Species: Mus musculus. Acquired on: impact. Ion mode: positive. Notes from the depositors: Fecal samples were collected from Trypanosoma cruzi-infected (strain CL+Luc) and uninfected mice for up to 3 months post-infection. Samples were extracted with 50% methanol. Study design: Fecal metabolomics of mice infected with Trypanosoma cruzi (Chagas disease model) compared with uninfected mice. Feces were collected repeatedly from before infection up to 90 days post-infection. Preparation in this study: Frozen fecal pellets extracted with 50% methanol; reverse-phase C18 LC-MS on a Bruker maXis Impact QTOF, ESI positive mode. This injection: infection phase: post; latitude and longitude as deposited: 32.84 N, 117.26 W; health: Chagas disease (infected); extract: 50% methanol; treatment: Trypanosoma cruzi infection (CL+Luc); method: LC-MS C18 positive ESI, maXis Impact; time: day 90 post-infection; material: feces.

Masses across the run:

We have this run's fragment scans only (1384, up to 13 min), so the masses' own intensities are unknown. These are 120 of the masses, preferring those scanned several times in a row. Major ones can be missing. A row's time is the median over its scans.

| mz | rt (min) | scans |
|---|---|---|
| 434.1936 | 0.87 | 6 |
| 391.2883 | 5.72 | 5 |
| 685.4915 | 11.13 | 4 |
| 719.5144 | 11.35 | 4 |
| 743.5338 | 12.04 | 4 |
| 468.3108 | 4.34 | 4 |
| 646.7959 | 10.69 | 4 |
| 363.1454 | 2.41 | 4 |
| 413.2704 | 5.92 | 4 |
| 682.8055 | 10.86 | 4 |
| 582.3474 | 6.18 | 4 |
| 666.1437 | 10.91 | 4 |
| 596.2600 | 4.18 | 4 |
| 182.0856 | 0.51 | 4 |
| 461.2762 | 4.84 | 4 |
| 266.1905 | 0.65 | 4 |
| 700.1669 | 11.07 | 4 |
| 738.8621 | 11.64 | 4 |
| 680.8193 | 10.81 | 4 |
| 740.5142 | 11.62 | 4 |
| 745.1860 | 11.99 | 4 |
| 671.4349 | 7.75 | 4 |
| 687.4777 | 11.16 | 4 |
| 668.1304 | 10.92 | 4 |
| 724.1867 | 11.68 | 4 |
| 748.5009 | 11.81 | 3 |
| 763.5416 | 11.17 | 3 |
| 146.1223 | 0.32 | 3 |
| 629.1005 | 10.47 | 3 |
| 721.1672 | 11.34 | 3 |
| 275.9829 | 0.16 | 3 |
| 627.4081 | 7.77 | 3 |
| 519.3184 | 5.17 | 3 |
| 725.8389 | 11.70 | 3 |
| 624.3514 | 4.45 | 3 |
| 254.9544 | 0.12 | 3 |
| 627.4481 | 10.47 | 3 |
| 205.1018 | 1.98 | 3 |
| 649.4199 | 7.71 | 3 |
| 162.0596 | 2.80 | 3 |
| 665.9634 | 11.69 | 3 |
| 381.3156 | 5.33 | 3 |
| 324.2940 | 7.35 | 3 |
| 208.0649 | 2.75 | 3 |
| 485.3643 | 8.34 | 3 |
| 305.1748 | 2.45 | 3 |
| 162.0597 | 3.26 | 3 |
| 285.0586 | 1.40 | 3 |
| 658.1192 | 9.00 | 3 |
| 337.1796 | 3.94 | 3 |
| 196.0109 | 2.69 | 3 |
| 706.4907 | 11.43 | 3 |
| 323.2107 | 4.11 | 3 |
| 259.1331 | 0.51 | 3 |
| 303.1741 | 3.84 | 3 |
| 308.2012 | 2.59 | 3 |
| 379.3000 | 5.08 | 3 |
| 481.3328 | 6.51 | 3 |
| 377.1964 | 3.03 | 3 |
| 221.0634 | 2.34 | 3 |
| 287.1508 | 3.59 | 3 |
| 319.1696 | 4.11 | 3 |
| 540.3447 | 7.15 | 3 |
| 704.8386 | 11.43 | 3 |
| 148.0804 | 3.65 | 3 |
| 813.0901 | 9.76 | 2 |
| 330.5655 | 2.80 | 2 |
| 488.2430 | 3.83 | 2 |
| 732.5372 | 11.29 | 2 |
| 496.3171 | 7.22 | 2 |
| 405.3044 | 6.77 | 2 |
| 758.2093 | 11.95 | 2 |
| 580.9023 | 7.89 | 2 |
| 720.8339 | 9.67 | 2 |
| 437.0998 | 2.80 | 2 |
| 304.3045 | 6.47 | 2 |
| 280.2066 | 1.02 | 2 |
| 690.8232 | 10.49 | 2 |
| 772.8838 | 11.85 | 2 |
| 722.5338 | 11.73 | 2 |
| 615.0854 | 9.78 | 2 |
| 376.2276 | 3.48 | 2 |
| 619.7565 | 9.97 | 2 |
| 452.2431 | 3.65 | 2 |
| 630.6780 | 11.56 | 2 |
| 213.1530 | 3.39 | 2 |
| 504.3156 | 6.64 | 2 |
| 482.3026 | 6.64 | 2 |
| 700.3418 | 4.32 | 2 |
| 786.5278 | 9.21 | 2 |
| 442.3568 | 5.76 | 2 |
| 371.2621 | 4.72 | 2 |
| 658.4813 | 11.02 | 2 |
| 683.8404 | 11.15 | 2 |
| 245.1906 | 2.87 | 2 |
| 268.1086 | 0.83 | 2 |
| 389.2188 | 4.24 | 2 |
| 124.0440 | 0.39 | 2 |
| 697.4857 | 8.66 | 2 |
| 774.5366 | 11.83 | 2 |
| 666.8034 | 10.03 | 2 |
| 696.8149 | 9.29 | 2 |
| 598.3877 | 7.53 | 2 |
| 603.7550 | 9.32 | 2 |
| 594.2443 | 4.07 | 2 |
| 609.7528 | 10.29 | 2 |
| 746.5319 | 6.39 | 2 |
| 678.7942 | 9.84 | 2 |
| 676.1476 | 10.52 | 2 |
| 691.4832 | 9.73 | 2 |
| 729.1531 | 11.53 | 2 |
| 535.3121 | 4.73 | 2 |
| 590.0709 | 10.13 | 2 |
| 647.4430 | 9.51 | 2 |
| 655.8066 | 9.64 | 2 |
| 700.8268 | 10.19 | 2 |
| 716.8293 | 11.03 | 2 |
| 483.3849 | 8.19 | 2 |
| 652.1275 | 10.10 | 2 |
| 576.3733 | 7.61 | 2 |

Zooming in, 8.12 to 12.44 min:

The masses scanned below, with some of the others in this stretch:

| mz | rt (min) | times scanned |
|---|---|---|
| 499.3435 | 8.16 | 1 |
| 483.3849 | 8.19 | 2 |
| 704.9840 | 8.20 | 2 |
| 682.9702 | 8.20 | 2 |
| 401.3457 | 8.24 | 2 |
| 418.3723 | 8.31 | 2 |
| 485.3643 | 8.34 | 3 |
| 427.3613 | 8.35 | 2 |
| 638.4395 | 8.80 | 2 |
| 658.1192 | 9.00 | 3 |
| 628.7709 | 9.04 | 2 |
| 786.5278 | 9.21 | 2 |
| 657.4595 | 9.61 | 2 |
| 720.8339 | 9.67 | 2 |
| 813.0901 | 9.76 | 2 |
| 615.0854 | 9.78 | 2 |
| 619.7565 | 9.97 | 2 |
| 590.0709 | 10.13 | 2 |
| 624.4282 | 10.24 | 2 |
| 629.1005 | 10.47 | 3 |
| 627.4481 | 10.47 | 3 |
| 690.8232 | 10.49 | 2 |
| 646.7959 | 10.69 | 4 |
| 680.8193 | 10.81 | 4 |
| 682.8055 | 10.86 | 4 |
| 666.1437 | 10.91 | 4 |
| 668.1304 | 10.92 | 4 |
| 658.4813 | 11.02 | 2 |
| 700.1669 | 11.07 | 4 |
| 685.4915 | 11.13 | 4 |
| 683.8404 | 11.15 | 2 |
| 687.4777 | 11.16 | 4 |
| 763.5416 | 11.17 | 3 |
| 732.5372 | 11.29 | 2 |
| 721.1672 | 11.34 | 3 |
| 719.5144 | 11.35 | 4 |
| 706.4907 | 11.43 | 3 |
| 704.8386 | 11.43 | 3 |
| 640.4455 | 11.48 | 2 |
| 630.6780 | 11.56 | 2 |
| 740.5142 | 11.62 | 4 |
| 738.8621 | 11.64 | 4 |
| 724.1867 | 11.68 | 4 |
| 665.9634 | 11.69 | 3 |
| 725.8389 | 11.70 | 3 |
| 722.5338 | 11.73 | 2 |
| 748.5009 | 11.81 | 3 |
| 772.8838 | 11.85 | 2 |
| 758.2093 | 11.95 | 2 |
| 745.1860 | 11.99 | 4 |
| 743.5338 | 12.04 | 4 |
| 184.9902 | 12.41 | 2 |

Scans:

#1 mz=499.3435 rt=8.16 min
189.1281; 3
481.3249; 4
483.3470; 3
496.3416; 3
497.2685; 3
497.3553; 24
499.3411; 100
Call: Best ion formula, uncertain: C29H48NaO5+. This scan alone may not settle the call.

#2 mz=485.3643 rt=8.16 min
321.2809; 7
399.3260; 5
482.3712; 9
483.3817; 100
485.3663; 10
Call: Ion formula C29H50NaO4+; adduct and structure open. This ion alone may not settle the call. Some main peaks are unassigned, so the spectrum may be mixed.

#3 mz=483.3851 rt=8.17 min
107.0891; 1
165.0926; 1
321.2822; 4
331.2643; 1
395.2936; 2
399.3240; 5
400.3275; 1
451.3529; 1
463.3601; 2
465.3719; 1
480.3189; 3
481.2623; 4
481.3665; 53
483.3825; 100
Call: Best ion formula, uncertain: C30H52NaO3+. This scan alone may not settle the call.

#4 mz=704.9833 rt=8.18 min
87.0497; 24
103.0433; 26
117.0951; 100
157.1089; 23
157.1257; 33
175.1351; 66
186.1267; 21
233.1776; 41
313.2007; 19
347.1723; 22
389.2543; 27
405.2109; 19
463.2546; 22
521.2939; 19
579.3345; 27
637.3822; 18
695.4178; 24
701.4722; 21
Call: Formula candidates: C18H21BrF2KN4O16+, score 1.00. If right, neutral C18H21BrF2N4O16, [M+K]+.

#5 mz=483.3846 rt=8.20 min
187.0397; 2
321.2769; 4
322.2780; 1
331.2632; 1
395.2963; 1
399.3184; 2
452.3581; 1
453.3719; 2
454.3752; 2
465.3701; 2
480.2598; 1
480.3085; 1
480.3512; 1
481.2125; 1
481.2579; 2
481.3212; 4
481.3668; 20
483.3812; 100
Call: Best ion formula, uncertain: C30H52NaO3+. This scan alone may not settle the call.

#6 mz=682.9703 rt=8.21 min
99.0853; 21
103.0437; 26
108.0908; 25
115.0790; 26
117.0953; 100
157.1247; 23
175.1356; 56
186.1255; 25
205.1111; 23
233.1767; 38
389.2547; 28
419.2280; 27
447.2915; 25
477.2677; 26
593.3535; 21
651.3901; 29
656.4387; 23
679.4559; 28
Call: No annotation.

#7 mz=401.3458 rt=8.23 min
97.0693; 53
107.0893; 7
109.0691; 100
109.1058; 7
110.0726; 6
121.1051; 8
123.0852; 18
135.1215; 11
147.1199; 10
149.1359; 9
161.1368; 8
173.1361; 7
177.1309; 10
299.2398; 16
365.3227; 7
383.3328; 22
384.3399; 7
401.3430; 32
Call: Ion C27H45O2+, likely [M+H]+ of C27H44O2; structure open. Some main peaks are unassigned, so the spectrum may be mixed.

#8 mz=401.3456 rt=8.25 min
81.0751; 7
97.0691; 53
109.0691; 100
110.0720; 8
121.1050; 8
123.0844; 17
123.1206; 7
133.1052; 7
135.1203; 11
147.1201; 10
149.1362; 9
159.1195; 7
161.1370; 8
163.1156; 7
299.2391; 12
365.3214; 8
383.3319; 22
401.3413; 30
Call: Ion C27H45O2+, likely [M+H]+ of C27H44O2; structure open. Some main peaks are unassigned, so the spectrum may be mixed.

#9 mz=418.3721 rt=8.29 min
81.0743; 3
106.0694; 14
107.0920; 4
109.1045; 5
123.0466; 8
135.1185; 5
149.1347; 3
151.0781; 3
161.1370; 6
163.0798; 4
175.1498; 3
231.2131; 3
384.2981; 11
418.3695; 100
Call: Best ion formula, uncertain: C27H48NO2+. This scan alone may not settle the call.

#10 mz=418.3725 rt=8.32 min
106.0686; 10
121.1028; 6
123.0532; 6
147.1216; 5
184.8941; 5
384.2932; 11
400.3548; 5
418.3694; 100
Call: Best ion formula, uncertain: C27H48NO2+. This scan alone may not settle the call.

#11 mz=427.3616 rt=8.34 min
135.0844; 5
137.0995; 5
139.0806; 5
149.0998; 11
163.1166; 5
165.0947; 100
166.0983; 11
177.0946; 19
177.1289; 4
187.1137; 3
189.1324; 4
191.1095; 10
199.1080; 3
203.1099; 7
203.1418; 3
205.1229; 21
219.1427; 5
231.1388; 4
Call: Ion formula C29H47O2+; adduct and structure open. This scan alone may not settle the call. Some main peaks are unassigned, so the spectrum may be mixed.

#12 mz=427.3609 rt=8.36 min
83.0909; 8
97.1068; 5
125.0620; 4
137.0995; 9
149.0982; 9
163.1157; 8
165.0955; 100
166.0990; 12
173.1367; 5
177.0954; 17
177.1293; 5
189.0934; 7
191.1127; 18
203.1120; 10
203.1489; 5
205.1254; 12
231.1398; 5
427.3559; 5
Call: Ion formula C29H47O2+; adduct and structure open. This scan alone may not settle the call. Some main peaks are unassigned, so the spectrum may be mixed.

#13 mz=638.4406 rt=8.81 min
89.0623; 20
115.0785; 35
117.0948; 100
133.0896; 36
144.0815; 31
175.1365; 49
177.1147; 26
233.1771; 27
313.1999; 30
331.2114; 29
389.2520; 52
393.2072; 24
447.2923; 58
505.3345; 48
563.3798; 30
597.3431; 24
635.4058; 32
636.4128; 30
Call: Unknown.

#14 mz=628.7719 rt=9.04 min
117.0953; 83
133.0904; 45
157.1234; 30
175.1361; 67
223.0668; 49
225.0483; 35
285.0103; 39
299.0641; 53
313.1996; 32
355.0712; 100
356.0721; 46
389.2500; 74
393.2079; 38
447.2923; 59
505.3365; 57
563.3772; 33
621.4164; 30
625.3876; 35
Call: Likely siloxane background ion. This scan alone may not settle the call. (p = 0.93)

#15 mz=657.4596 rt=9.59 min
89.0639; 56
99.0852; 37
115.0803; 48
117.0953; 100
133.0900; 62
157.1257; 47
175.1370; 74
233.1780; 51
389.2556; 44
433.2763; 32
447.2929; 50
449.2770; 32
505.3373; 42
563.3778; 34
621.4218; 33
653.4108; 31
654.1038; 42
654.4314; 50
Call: Best ion formula, uncertain: C34H66NaO10+. This spectrum alone may not be enough to confirm it. Some main peaks are unassigned, so the spectrum may be mixed.

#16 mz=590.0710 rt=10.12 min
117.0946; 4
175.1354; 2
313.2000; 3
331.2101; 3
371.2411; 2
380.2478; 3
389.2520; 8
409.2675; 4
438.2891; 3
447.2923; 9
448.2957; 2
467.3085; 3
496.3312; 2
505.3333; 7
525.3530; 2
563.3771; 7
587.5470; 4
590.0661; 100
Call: Likely inorganic or metal-containing ion. This scan alone may not settle the call. (p = 0.78)

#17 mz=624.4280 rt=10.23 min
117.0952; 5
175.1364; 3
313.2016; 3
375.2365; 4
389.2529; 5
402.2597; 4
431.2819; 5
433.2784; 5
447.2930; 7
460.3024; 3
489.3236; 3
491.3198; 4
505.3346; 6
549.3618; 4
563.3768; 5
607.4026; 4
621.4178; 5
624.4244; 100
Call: Formula candidates: C38H58NO6+, score 0.47; C33H58N3O8+, score 0.09. Mass differences fit NH3 to 607.4026.

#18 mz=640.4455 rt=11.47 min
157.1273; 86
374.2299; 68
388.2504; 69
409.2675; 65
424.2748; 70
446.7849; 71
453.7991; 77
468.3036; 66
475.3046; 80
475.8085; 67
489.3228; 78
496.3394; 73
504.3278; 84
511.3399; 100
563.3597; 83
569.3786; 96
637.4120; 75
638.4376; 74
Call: Best ion formula, uncertain: C35H62NO9+.

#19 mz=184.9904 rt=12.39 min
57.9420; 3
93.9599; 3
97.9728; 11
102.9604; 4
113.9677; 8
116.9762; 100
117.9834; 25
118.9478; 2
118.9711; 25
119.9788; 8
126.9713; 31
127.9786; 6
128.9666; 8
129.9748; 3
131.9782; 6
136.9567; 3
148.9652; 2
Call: Likely inorganic or metal-containing ion. (p = 0.80)

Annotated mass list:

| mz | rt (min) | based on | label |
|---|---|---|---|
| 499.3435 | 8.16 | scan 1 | tentatively C29H48NaO5+ |
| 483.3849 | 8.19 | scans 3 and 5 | tentatively C30H52NaO3+ |
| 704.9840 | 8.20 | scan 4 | unlabelled |
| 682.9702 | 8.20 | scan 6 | unlabelled |
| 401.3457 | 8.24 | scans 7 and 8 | probably C27H44O2 [M+H]+ (the spectrum may be mixed) |
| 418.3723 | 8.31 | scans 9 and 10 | tentatively C27H48NO2+ |
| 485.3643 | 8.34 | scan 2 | probably C29H50NaO4+ (the spectrum may be mixed) |
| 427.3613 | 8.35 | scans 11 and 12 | probably C29H47O2+ (the spectrum may be mixed) |
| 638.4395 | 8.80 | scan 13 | unlabelled |
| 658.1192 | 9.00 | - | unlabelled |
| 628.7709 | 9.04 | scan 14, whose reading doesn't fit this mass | unlabelled |
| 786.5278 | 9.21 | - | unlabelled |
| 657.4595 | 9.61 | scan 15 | tentatively C34H66NaO10+ (the spectrum may be mixed), in a PEG-type series, so probably a contaminant |
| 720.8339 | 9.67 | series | probably a PEG-type polymer or detergent, one of a series 44.026 Da apart in neutral mass |
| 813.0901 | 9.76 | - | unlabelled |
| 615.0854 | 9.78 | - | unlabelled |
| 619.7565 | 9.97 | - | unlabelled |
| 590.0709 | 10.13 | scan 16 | probably an inorganic or metal-containing ion |
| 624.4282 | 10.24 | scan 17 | unlabelled |
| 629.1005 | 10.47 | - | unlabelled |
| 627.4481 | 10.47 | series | probably a PEG-type polymer or detergent, one of a series 44.026 Da apart in neutral mass |
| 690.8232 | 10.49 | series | probably a PEG-type polymer or detergent, one of a series 44.026 Da apart in neutral mass |
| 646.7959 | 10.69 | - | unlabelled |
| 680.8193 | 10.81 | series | probably a PEG-type polymer or detergent, one of a series 44.026 Da apart in neutral mass |
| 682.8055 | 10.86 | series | probably a PEG-type polymer or detergent, one of a series 44.026 Da apart in neutral mass |
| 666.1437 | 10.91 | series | probably a PEG-type polymer or detergent, one of a series 44.026 Da apart in neutral mass |
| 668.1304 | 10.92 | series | probably a PEG-type polymer or detergent, one of a series 44.026 Da apart in neutral mass |
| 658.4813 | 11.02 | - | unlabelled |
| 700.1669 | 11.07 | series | probably a PEG-type polymer or detergent, one of a series 44.026 Da apart in neutral mass |
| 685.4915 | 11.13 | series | probably a PEG-type polymer or detergent, one of a series 44.026 Da apart in neutral mass |
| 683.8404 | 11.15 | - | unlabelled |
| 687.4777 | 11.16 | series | probably a PEG-type polymer or detergent, one of a series 44.026 Da apart in neutral mass |
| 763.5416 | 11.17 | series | probably a PEG-type polymer or detergent, one of a series 44.026 Da apart in neutral mass |
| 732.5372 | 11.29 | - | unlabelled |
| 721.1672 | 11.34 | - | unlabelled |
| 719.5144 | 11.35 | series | probably a PEG-type polymer or detergent, one of a series 44.026 Da apart in neutral mass |
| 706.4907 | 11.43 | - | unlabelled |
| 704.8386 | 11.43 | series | probably a PEG-type polymer or detergent, one of a series 44.026 Da apart in neutral mass |
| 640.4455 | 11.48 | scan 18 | tentatively C35H62NO9+ |
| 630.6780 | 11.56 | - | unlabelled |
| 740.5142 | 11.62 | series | probably a PEG-type polymer or detergent, one of a series 44.026 Da apart in neutral mass |
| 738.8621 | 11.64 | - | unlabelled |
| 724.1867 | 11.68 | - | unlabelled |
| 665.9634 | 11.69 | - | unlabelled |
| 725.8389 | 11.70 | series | probably a PEG-type polymer or detergent, one of a series 44.026 Da apart in neutral mass |
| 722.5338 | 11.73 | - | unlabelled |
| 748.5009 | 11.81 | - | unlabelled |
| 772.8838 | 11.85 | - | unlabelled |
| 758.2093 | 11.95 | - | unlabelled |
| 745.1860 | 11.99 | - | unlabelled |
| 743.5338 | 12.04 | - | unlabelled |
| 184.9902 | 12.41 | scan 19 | probably an inorganic or metal-containing ion |